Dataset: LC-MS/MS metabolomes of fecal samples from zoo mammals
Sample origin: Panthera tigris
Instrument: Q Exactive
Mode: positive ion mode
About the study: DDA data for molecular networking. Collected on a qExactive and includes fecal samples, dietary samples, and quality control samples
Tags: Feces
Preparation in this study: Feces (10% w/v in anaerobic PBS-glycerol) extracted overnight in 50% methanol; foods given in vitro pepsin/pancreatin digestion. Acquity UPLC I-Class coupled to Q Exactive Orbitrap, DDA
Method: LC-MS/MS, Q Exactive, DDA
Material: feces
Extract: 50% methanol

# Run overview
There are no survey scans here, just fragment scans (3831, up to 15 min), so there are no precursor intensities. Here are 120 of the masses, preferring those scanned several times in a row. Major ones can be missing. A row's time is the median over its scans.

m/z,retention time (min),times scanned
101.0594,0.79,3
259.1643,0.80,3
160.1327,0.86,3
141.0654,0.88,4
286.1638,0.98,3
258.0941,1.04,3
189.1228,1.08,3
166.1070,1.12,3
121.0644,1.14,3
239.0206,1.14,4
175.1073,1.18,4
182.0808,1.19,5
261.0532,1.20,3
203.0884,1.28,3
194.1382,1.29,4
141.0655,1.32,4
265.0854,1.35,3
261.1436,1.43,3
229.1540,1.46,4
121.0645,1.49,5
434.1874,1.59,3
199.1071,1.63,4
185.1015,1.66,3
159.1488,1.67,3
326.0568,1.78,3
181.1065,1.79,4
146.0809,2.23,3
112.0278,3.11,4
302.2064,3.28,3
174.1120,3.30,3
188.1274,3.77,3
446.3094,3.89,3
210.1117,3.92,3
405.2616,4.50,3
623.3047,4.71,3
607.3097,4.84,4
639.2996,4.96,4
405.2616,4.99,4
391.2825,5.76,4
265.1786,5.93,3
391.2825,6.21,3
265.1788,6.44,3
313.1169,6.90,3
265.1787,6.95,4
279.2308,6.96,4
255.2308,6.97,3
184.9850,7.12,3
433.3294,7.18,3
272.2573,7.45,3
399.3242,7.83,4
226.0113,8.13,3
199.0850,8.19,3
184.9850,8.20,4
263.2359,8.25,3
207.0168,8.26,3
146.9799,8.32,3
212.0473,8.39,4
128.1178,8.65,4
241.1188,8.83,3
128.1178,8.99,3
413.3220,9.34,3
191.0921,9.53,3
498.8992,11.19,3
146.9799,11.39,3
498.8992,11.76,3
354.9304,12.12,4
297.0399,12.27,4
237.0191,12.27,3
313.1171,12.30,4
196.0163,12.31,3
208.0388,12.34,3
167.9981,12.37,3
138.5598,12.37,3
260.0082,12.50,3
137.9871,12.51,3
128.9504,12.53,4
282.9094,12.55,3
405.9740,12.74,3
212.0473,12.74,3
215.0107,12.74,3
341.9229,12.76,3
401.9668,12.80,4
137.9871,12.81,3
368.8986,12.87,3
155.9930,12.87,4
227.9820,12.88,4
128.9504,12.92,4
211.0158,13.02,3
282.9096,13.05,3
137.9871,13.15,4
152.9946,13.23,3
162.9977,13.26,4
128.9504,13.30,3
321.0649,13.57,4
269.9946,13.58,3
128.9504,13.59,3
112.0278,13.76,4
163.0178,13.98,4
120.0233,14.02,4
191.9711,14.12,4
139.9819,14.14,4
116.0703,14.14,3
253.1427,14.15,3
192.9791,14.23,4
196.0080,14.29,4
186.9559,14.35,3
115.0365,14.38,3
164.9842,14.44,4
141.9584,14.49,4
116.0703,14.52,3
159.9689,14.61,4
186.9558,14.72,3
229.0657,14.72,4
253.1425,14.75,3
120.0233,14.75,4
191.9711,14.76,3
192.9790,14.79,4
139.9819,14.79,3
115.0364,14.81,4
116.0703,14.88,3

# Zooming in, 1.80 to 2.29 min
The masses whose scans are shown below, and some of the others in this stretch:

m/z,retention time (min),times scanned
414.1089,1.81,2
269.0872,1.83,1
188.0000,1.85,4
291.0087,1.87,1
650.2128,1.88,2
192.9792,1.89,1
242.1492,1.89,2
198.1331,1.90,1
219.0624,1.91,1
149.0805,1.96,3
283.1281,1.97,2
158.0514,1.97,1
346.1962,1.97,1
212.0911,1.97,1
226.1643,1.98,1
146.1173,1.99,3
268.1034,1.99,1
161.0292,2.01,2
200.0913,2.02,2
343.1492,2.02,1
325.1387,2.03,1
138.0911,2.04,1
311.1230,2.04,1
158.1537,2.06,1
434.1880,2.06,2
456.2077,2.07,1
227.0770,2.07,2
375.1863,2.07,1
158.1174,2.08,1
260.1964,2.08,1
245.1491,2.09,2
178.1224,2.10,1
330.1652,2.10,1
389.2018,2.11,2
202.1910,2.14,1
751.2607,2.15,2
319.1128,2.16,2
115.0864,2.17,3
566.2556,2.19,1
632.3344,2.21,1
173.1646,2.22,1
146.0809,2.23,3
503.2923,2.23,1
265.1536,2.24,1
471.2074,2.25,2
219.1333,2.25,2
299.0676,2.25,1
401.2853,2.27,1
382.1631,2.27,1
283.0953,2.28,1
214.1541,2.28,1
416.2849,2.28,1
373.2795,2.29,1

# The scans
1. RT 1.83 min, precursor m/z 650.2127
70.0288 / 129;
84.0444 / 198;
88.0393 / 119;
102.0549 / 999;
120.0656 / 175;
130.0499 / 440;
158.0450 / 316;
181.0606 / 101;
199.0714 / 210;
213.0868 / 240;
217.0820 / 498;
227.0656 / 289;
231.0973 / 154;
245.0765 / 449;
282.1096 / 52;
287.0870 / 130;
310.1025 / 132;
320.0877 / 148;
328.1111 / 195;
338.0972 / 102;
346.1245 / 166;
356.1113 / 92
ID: C24H36N5O16+; most likely C24H35N5O16 as [M+H]+. No structure assigned. (p = 0.96).
Fragment ions:
70.0288 C3H4NO+
84.0444 C4H6NO+
88.0393 C3H6NO2+
102.0549 C4H8NO2+
120.0656 C4H10NO3+
130.0499 C5H8NO3+
158.0450 C6H8NO4+
181.0606 C8H9N2O3+
199.0714 C8H11N2O4+
213.0868 C9H13N2O4+
217.0820 C8H13N2O5+
227.0656 C9H11N2O5+
231.0973 C9H15N2O5+
245.0765 C9H13N2O6+
287.0870 C11H15N2O7+
310.1025 C13H16N3O6+
320.0877 C14H14N3O6+
338.0972 C14H16N3O7+
346.1245 C13H20N3O8+
Chance of each structure for C24H35N5O16 [M+H]+:
CC(=O)NC(CC(=O)O)C(=O)NC(CCC(=O)O)C(=O)NC(CC(=O)O)C(=O)NC(CCC(=O)O)C(=O)NC(C(=O)O)C(C)O (in silico): 19%
not listed: 81%

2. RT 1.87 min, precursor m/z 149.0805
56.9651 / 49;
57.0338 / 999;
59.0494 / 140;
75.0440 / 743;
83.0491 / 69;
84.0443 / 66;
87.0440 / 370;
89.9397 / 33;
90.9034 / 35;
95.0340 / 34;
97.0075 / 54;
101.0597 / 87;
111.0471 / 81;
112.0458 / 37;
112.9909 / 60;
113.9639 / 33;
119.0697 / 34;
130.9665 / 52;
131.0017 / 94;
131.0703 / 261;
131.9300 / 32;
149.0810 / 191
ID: Composition C6H13O4+; not identified further. (p = 1.00).
Fragment ions:
57.0338 C3H5O+ (C3H8O3 lost)
59.0494 C3H7O+ (C3H6O3 lost)
75.0440 C3H7O2+ (C3H6O2 lost)
83.0491 C5H7O+
87.0440 C4H7O2+ (C2H6O2 lost)
101.0597 C5H9O2+ (CH4O2 lost)
131.0703 C6H11O3+ (H2O lost)
149.0810 C6H13O4+ (precursor)

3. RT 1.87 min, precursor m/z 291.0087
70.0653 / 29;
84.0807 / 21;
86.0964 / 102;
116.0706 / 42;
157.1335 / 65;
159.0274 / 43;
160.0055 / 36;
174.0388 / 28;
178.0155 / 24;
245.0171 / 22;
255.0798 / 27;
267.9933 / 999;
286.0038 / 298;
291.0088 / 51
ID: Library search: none. Formula: undetermined. By mass alone: 86.0964 C5H12N+.

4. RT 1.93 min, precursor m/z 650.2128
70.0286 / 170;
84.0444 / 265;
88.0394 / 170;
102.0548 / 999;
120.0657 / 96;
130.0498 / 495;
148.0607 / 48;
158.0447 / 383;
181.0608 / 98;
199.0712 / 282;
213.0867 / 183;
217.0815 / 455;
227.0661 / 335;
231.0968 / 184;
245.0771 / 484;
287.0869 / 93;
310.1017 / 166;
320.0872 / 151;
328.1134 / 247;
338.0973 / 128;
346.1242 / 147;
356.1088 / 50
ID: C24H36N5O16+; most likely C24H35N5O16 as [M+H]+. No structure assigned. (p = 0.95).
Fragment ions:
70.0286 C3H4NO+
84.0444 C4H6NO+
88.0394 C3H6NO2+
102.0548 C4H8NO2+
120.0657 C4H10NO3+
130.0498 C5H8NO3+
158.0447 C6H8NO4+
181.0608 C8H9N2O3+
199.0712 C8H11N2O4+
213.0867 C9H13N2O4+
217.0815 C8H13N2O5+
227.0661 C9H11N2O5+
231.0968 C9H15N2O5+
245.0771 C9H13N2O6+
287.0869 C11H15N2O7+
320.0872 C14H14N3O6+
328.1134 C13H18N3O7+
338.0973 C14H16N3O7+
346.1242 C13H20N3O8+
356.1088 C14H18N3O8+
Chance of each structure for C24H35N5O16 [M+H]+:
CC(=O)NC(CC(=O)O)C(=O)NC(CCC(=O)O)C(=O)NC(CC(=O)O)C(=O)NC(CCC(=O)O)C(=O)NC(C(=O)O)C(C)O (in silico): 19%
not listed: 81%

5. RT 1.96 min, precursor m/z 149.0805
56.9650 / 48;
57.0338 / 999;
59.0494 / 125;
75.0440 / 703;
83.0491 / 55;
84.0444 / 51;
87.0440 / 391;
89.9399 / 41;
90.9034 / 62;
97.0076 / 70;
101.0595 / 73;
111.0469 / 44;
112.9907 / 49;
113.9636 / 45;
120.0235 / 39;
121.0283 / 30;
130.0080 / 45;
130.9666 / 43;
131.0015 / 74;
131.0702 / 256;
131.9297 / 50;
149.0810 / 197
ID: Composition C6H13O4+; not identified further. (p = 1.00).
Fragment ions:
57.0338 C3H5O+ (C3H8O3 lost)
59.0494 C3H7O+ (C3H6O3 lost)
75.0440 C3H7O2+ (C3H6O2 lost)
83.0491 C5H7O+
87.0440 C4H7O2+ (C2H6O2 lost)
101.0595 C5H9O2+ (CH4O2 lost)
131.0702 C6H11O3+ (H2O lost)
149.0810 C6H13O4+ (precursor)

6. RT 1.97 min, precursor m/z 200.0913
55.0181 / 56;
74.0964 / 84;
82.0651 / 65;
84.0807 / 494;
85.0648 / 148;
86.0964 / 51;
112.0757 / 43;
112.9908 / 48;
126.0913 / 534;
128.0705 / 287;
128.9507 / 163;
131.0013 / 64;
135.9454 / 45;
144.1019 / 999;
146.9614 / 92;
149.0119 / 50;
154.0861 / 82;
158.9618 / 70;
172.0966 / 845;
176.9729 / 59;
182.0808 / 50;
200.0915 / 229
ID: Ion formula probably C9H14NO4+. (p = 0.89).
Fragment ions:
55.0181 C3H3O+ (C6H11NO3 lost)
82.0651 C5H8N+ (C4H6O4 lost)
84.0807 C5H10N+ (C4H4O4 lost)
85.0648 C5H9O+ (C4H5NO3 lost)
86.0964 C5H12N+ (C4H2O4 lost)
112.0757 C6H10NO+ (C3H4O3 lost)
126.0913 C7H12NO+ (C2H2O3 lost)
128.0705 C6H10NO2+ (C3H4O2 lost)
144.1019 C7H14NO2+ (C2O2 lost)
154.0861 C8H12NO2+ (CH2O2 lost)
172.0966 C8H14NO3+ (CO lost)
182.0808 C9H12NO3+ (H2O lost)
200.0915 C9H14NO4+ (precursor)
Chance of each structure for C9H13NO4 [M+H]+:
1-(2-oxopropanoyl)piperidine-2-carboxylic acid, CC(=O)C(=O)N1CCCCC1C(=O)O: 26%
not listed: 74%

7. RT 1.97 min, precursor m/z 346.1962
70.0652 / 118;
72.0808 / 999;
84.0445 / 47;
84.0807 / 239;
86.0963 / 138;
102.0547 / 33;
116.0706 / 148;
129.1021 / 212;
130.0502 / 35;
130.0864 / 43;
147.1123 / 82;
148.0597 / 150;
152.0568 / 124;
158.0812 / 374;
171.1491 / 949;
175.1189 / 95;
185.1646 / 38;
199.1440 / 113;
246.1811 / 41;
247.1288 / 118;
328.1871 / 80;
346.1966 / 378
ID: C15H28N3O6+; most likely C15H27N3O6 as [M+H]+. No structure assigned. (p = 0.98).
Fragment ions:
70.0652 C4H8N+
72.0808 C4H10N+
84.0445 C4H6NO+
84.0807 C5H10N+
86.0963 C5H12N+
116.0706 C5H10NO2+
129.1021 C6H13N2O+
130.0864 C6H12NO2+
147.1123 C6H15N2O2+ (C9H13NO4 lost)
148.0597 C5H10NO4+ (C10H18N2O2 lost)
158.0812 C7H12NO3+ (C8H16N2O3 lost)
171.1491 C9H19N2O+ (C6H9NO5 lost)
199.1440 C10H19N2O2+ (C5H9NO4 lost)
246.1811 C11H24N3O3+ (C4H4O3 lost)
247.1288 C10H19N2O5+ (C5H9NO lost)
328.1871 C15H26N3O5+ (H2O lost)
346.1966 C15H28N3O6+ (precursor)
Chance of each structure for C15H27N3O6 [M+H]+:
Val-Val-Glu, CC(C)C(N)C(=O)NC(C(=O)NC(CCC(=O)O)C(=O)O)C(C)C: 13%
Val-Glu-Val, CC(C)C(N)C(=O)NC(CCC(=O)O)C(=O)NC(C(=O)O)C(C)C: 3%
not listed: 84%

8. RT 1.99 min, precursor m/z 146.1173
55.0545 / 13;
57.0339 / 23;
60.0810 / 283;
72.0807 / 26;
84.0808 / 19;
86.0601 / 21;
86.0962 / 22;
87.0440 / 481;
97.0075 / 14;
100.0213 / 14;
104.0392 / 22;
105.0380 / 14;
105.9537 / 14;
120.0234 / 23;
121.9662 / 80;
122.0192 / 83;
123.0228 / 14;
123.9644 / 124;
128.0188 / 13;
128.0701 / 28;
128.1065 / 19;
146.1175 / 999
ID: Composition C7H16NO2+; not identified further. (p = 1.00).
Fragment ions:
57.0339 C3H5O+ (C4H11NO lost)
60.0810 C3H10N+ (C4H6O2 lost)
72.0807 C4H10N+ (C3H6O2 lost)
86.0601 C4H8NO+ (C3H8O lost)
86.0962 C5H12N+ (C2H4O2 lost)
87.0440 C4H7O2+ (C3H9N lost)
146.1175 C7H16NO2+ (precursor)

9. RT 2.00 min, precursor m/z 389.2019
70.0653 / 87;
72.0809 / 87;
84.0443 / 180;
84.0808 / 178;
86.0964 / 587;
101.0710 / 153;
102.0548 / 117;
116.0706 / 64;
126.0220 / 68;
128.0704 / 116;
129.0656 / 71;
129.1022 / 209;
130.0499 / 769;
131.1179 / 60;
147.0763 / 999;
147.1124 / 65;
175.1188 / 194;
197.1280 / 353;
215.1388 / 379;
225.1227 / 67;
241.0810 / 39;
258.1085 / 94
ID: C16H29N4O7+; most likely C16H28N4O7 as [M+H]+. No structure assigned. (p = 0.96).
Fragment ions:
70.0653 C4H8N+
72.0809 C4H10N+
84.0443 C4H6NO+
84.0808 C5H10N+
86.0964 C5H12N+
101.0710 C4H9N2O+
102.0548 C4H8NO2+
116.0706 C5H10NO2+
128.0704 C6H10NO2+
129.0656 C5H9N2O2+
129.1022 C6H13N2O+
130.0499 C5H8NO3+
131.1179 C6H15N2O+
147.0763 C5H11N2O3+
147.1124 C6H15N2O2+
175.1188 C6H15N4O2+
197.1280 C10H17N2O2+ (C6H12N2O5 lost)
215.1388 C10H19N2O3+ (C6H10N2O4 lost)
225.1227 C11H17N2O3+ (C5H12N2O4 lost)
258.1085 C10H16N3O5+ (C6H13NO2 lost)
Chance of each structure for C16H28N4O7 [M+H]+:
Glu-Leu-Gln, CC(C)CC(NC(=O)C(N)CCC(=O)O)C(=O)NC(CCC(N)=O)C(=O)O: 15%
not listed: 85%

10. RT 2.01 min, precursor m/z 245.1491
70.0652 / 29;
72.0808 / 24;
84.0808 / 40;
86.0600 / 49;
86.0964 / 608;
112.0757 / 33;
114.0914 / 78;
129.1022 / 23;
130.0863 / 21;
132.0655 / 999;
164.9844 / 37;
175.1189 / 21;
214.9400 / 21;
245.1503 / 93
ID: Tentatively CC(C)CC(N)C(=O)N1CC(O)CC1C(=O)O or a related isomer (C11H20N2O4, [M+H]+). (p = 0.69).
Fragment ions:
86.0600 C4H8NO+ (C7H13NO3 lost)
86.0964 C5H12N+ (C6H9NO4 lost)
114.0914 C6H12NO+ (C5H9NO3 lost)
132.0655 C5H10NO3+ (C6H11NO lost)
245.1503 C11H21N2O4+ (precursor)

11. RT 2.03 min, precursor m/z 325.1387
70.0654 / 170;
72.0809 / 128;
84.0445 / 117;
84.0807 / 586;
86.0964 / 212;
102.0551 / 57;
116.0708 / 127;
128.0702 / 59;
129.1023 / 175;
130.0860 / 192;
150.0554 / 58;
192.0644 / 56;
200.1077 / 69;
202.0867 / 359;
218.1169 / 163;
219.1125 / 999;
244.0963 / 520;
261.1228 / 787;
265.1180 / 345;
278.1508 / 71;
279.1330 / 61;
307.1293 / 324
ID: C15H21N2O6+; most likely C15H20N2O6 as [M+H]+. No structure assigned. (p = 0.77).
Fragment ions:
70.0654 C4H8N+
72.0809 C4H10N+
84.0445 C4H6NO+
84.0807 C5H10N+
86.0964 C5H12N+
102.0551 C4H8NO2+
116.0708 C5H10NO2+
128.0702 C6H10NO2+ (C9H11NO4 lost)
129.1023 C6H13N2O+ (C9H8O5 lost)
130.0860 C6H12NO2+ (C9H9NO4 lost)
150.0554 C8H8NO2+ (C7H13NO4 lost)
200.1077 C13H14NO+ (C2H7NO5 lost)
202.0867 C12H12NO2+ (C3H9NO4 lost)
218.1169 C13H16NO2+ (C2H5NO4 lost)
219.1125 C12H15N2O2+ (C3H6O4 lost)
244.0963 C14H14NO3+
261.1228 C14H17N2O3+ (CH2O2 + H2O lost)
265.1180 C13H17N2O4+ (C2H4O2 lost)
279.1330 C14H19N2O4+ (CH2O2 lost)
307.1293 C15H19N2O5+ (H2O lost)
Chance of each structure for C15H20N2O6 [M+H]+:
NC(CCCCNC1=CC(=O)C(=O)C=C1CCC(=O)O)C(=O)O: 14%
not listed: 86%

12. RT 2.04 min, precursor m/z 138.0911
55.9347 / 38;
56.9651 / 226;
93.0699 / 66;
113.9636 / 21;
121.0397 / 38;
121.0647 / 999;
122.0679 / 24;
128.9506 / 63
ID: Composition C8H12NO+; not identified further. This scan alone may not settle the call. (p = 0.95).
Fragment ions:
93.0699 C7H9+ (CH3NO lost)
121.0647 C8H9O+ (NH3 lost)

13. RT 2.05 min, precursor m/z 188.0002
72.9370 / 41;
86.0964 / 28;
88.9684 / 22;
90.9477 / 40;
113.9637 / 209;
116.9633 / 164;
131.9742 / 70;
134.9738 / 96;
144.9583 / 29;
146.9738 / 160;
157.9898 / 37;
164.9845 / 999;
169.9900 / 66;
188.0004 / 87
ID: Likely inorganic or metal-containing ion. (p = 0.80)

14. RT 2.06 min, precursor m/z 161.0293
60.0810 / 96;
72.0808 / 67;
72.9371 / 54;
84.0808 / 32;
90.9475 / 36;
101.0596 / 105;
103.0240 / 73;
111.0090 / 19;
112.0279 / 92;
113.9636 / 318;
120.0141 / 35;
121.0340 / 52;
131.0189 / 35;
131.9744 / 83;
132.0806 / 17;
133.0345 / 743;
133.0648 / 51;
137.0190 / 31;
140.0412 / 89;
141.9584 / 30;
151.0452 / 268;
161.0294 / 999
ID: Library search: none. Formula: undetermined. Precursor loses CO to 133.0345.

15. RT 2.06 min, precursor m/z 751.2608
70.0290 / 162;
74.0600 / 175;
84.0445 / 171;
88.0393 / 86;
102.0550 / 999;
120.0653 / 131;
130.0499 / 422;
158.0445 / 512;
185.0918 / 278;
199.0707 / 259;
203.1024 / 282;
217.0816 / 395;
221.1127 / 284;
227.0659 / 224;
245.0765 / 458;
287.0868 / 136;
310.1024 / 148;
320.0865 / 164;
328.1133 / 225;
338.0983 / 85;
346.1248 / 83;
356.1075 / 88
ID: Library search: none. Formula: undetermined. By mass alone: 130.0499 C5H8NO3+, 120.0653 C4H10NO3+, 102.0550 C4H8NO2+, 88.0393 C3H6NO2+, 84.0445 C4H6NO+, 74.0600 C3H8NO+, 70.0290 C3H4NO+. Commonly read as 84.0445 (glutamate or glutamine fragment), though other structures fit.

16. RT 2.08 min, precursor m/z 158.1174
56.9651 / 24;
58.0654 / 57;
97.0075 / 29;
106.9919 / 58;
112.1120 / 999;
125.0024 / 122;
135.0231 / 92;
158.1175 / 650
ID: Ion formula probably C8H16NO2+. May be an in-source fragment. (p = 0.79).
Fragment ions:
58.0654 C3H8N+ (C5H8O2 lost)
112.1120 C7H14N+ (CH2O2 lost)
158.1175 C8H16NO2+ (precursor)

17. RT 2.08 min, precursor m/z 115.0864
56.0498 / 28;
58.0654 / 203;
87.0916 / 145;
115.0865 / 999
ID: Tentatively 1,3-Dimethyl-2-imidazolidinone, CN1CCN(C)C1=O (C5H10N2O, [M+H]+). (p = 0.68).
Fragment ions:
56.0498 C3H6N+ (C2H5NO lost)
58.0654 C3H8N+ (C2H3NO lost)
87.0916 C4H11N2+ (CO lost)
115.0865 C5H11N2O+ (precursor)
Chance of each structure for C5H10N2O [M+H]+:
1,3-Dimethyl-2-imidazolidinone, CN1CCN(C)C1=O: 68%
1-methylpiperazin-2-one, CN1CCNCC1=O: 7%
not listed: 25%

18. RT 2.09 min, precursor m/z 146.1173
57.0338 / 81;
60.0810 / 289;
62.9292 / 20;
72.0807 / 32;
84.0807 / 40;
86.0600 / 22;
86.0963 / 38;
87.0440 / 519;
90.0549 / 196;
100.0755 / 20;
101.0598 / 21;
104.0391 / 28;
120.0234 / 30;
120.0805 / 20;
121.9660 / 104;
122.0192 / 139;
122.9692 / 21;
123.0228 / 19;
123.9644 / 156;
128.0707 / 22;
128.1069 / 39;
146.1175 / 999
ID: Ion formula probably C7H16NO2+. This scan alone may not settle the call. (p = 0.75).
Fragment ions:
57.0338 C3H5O+ (C4H11NO lost)
60.0810 C3H10N+ (C4H6O2 lost)
72.0807 C4H10N+ (C3H6O2 lost)
84.0807 C5H10N+ (C2H6O2 lost)
86.0600 C4H8NO+ (C3H8O lost)
86.0963 C5H12N+ (C2H4O2 lost)
87.0440 C4H7O2+ (C3H9N lost)
90.0549 C3H8NO2+ (C4H8 lost)
128.1069 C7H14NO+ (H2O lost)
146.1175 C7H16NO2+ (precursor)

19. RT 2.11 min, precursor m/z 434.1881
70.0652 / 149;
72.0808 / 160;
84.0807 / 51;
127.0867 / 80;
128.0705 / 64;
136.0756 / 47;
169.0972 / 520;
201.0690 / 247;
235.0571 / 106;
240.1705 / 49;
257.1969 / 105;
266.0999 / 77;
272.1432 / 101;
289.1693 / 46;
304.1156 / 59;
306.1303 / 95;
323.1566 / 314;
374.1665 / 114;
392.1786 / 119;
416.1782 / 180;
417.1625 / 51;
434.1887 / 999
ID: C17H32N5O4S2+; most likely C17H31N5O4S2 as [M+H]+. No structure assigned. This scan alone may not settle the call. (p = 0.72).
Fragment ions:
70.0652 C4H8N+
72.0808 C4H10N+
84.0807 C5H10N+
127.0867 C6H11N2O+
128.0705 C6H10NO2+
136.0756 C8H10NO+
169.0972 C8H13N2O2+
240.1705 C12H22N3O2+ (C5H10N2O2S2 lost)
257.1969 C12H25N4O2+ (C5H7NO2S2 lost)
266.0999 C9H20N3O2S2+ (C8H12N2O2 lost)
272.1432 C12H22N3O2S+ (C5H10N2O2S lost)
289.1693 C12H25N4O2S+ (C5H7NO2S lost)
304.1156 C12H22N3O2S2+ (C5H10N2O2 lost)
306.1303 C12H24N3O2S2+ (C5H8N2O2 lost)
323.1566 C12H27N4O2S2+ (C5H5NO2 lost)
374.1665 C15H28N5O2S2+ (C2H4O2 lost)
392.1786 C15H30N5O3S2+ (C2H2O lost)
416.1782 C17H30N5O3S2+ (H2O lost)
417.1625 C17H29N4O4S2+ (NH3 lost)
434.1887 C17H32N5O4S2+ (precursor)

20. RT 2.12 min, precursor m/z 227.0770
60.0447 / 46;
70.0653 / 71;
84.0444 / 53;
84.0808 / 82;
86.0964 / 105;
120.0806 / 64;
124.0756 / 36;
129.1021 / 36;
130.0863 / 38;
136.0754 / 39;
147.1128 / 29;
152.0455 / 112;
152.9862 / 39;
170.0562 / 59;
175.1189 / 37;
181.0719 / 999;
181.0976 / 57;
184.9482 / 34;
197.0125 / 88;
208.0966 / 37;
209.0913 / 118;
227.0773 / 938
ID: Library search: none. Candidate ion formulas, none certain: C8H11N4O4+ 0.45. Precursor loses CH2O2 to 181.0719, C2H5NO2 to 152.0455. By mass alone: 170.0562 C6H8N3O3+, 152.0455 C6H6N3O2+, 120.0806 C8H10N+, 84.0444 C4H6NO+, 70.0653 C4H8N+.

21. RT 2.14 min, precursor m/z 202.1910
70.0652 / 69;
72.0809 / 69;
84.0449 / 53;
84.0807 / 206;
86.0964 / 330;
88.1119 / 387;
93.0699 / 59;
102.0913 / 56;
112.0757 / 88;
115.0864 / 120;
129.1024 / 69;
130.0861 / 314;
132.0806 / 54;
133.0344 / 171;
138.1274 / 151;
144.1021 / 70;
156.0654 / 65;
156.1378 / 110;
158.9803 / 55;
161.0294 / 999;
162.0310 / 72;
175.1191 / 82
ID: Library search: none. Formula: undetermined. By mass alone: 156.1378 C9H18NO+, 129.1024 C6H13N2O+, 115.0864 C5H11N2O+, 102.0913 C5H12NO+, 88.1119 C5H14N+, 86.0964 C5H12N+, 84.0807 C5H10N+, 72.0809 C4H10N+, 70.0652 C4H8N+. Commonly read as 86.0964 (leucine or isoleucine immonium), 84.0807 (lysine or pipecolate immonium), though other structures fit.

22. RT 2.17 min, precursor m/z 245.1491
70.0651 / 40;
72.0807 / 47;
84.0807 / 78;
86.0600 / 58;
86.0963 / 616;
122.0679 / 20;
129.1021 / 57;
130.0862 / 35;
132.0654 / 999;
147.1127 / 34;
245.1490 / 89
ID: Tentatively CC(C)CC(N)C(=O)N1CC(O)CC1C(=O)O or a related isomer (C11H20N2O4, [M+H]+). (p = 0.69).
Fragment ions:
70.0651 C4H8N+ (C7H13NO4 lost)
72.0807 C4H10N+ (C7H11NO4 lost)
84.0807 C5H10N+ (C6H11NO4 lost)
86.0600 C4H8NO+ (C7H13NO3 lost)
86.0963 C5H12N+ (C6H9NO4 lost)
129.1021 C6H13N2O+ (C5H8O3 lost)
132.0654 C5H10NO3+ (C6H11NO lost)
245.1490 C11H21N2O4+ (precursor)

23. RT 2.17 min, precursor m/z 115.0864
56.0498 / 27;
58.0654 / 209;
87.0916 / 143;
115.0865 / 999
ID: Tentatively 1,3-Dimethyl-2-imidazolidinone, CN1CCN(C)C1=O (C5H10N2O, [M+H]+). (p = 0.68).
Fragment ions:
56.0498 C3H6N+ (C2H5NO lost)
58.0654 C3H8N+ (C2H3NO lost)
87.0916 C4H11N2+ (CO lost)
115.0865 C5H11N2O+ (precursor)
Chance of each structure for C5H10N2O [M+H]+:
1,3-Dimethyl-2-imidazolidinone, CN1CCN(C)C1=O: 68%
1-methylpiperazin-2-one, CN1CCNCC1=O: 7%
not listed: 25%

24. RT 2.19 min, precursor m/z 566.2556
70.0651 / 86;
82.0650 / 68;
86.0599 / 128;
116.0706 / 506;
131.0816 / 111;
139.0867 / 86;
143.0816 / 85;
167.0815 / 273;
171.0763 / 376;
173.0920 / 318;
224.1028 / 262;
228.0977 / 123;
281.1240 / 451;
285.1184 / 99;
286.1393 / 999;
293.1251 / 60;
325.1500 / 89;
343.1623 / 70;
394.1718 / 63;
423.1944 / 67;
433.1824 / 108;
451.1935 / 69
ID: Ion formula probably C24H36N7O9+. This scan alone may not settle the call. (p = 0.75).
Fragment ions:
70.0651 C4H8N+
82.0650 C5H8N+
86.0599 C4H8NO+
116.0706 C5H10NO2+
131.0816 C5H11N2O2+
139.0867 C7H11N2O+
143.0816 C6H11N2O2+
167.0815 C8H11N2O2+
171.0763 C7H11N2O3+
173.0920 C7H13N2O3+
224.1028 C10H14N3O3+
228.0977 C9H14N3O4+
286.1393 C12H20N3O5+
293.1251 C13H17N4O4+
394.1718 C17H24N5O6+ (C7H12N2O3 lost)
433.1824 C19H25N6O6+ (C5H11NO3 lost)
451.1935 C19H27N6O7+ (C5H9NO2 lost)

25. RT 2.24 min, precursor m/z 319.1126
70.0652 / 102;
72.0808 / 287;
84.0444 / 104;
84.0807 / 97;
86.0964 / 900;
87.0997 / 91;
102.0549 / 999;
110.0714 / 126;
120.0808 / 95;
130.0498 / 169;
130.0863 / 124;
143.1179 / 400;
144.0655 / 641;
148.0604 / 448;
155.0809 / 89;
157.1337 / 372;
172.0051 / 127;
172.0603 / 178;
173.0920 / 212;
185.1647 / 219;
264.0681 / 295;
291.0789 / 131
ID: C12H19N2O8+; most likely C12H18N2O8 as [M+H]+. No structure assigned. (p = 0.76).
Fragment ions:
70.0652 C4H8N+
72.0808 C4H10N+
84.0444 C4H6NO+
84.0807 C5H10N+
86.0964 C5H12N+
102.0549 C4H8NO2+
120.0808 C8H10N+ (C4H9NO8 lost)
130.0498 C5H8NO3+ (C7H11NO5 lost)
130.0863 C6H12NO2+ (C6H7NO6 lost)
143.1179 C7H15N2O+ (C5H4O7 lost)
144.0655 C6H10NO3+ (C6H9NO5 lost)
148.0604 C5H10NO4+ (C7H9NO4 lost)
155.0809 C7H11N2O2+ (C5H8O6 lost)
157.1337 C8H17N2O+ (C4H2O7 lost)
172.0603 C7H10NO4+ (C5H9NO4 lost)
173.0920 C7H13N2O3+ (C5H6O5 lost)
Chance of each structure for C12H18N2O8 [M+H]+:
CC(=O)NC(CCC(=O)O)C(=O)NC(CCC(=O)O)C(=O)O: 34%
2-[(1-carboxy-4-oxopentyl)carbamoylamino]pentanedioic acid, CC(=O)CCC(NC(=O)NC(CCC(=O)O)C(=O)O)C(=O)O: 4%
not listed: 62%

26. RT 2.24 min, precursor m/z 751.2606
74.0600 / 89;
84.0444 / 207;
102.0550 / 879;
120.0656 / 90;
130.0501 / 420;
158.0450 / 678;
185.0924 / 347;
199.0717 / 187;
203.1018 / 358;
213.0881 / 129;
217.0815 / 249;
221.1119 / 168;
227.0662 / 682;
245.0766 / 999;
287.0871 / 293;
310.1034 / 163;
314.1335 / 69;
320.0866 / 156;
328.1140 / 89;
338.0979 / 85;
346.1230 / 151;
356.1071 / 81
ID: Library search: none. Formula: undetermined. By mass alone: 158.0450 C6H8NO4+, 130.0501 C5H8NO3+, 120.0656 C4H10NO3+, 102.0550 C4H8NO2+, 84.0444 C4H6NO+, 74.0600 C3H8NO+. Commonly read as 84.0444 (glutamate or glutamine fragment), though other structures fit.

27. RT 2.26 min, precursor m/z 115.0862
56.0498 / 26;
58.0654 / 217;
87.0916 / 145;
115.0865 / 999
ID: Tentatively 1,3-Dimethyl-2-imidazolidinone, CN1CCN(C)C1=O (C5H10N2O, [M+H]+). (p = 0.68).
Fragment ions:
56.0498 C3H6N+ (C2H5NO lost)
58.0654 C3H8N+ (C2H3NO lost)
87.0916 C4H11N2+ (CO lost)
115.0865 C5H11N2O+ (precursor)
Chance of each structure for C5H10N2O [M+H]+:
1,3-Dimethyl-2-imidazolidinone, CN1CCN(C)C1=O: 68%
1-methylpiperazin-2-one, CN1CCNCC1=O: 7%
not listed: 25%

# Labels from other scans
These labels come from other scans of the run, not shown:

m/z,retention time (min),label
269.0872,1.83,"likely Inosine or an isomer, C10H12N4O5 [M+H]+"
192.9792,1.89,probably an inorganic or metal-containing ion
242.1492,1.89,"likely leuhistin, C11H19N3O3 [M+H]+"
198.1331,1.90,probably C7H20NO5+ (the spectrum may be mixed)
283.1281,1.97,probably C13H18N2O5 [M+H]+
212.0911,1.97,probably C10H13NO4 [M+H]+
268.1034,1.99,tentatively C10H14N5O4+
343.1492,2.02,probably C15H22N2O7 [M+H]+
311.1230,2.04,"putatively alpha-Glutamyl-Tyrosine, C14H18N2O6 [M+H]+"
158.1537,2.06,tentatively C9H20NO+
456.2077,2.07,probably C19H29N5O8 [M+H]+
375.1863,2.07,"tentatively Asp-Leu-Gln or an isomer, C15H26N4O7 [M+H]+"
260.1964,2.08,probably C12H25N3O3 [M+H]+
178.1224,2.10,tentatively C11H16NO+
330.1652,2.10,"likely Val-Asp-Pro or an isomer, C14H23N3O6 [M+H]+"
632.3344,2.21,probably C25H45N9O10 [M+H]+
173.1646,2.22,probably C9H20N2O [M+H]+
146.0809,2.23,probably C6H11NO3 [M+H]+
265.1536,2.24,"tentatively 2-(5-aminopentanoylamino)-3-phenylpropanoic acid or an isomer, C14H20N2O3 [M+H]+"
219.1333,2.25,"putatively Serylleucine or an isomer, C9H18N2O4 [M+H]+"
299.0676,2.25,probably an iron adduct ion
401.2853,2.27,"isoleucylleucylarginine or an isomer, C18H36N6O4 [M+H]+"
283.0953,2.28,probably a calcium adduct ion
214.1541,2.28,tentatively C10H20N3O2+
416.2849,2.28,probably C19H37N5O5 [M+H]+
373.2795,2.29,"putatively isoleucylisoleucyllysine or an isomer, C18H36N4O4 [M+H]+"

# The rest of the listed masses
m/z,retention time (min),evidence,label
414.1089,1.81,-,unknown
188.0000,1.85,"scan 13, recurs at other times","probably an inorganic or metal-containing ion (perhaps background, or a peak's tail)"
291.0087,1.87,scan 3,unknown
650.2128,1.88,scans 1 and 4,probably C24H35N5O16 [M+H]+
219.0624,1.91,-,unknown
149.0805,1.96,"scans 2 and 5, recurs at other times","C6H13O4+ (perhaps background, or a peak's tail)"
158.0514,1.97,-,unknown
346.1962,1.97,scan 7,probably C15H27N3O6 [M+H]+
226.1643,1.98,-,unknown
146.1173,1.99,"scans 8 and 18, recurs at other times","C7H16NO2+ (perhaps background, or a peak's tail)"
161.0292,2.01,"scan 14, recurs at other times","unknown (perhaps background, or a peak's tail)"
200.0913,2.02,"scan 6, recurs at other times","tentatively C9H14NO4+ (perhaps background, or a peak's tail)"
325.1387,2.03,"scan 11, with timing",probably [M+H-H2O]+ of the molecule that gives 343.1492 (C15H22N2O7)
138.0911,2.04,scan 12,probably C8H12NO+
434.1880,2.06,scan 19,probably C17H31N5O4S2 [M+H]+
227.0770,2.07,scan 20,unknown
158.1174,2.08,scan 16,tentatively C8H16NO2+
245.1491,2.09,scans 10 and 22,"tentatively CC(C)CC(N)C(=O)N1CC(O)CC1C(=O)O or an isomer, C11H20N2O4 [M+H]+"
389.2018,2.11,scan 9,probably C16H28N4O7 [M+H]+
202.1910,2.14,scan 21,unknown
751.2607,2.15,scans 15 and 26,unknown
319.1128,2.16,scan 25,probably C12H18N2O8 [M+H]+
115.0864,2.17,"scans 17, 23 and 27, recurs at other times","tentatively 1,3-Dimethyl-2-imidazolidinone, C5H10N2O [M+H]+ (perhaps background, or a peak's tail)"
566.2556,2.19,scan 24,tentatively C24H36N7O9+
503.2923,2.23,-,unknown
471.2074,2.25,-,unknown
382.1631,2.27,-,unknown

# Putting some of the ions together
- At 2.02 min, 2 masses probably come from one molecule, C15H22N2O7: 343.1492 [M+H]+ and 325.1387 [M+H-H2O]+.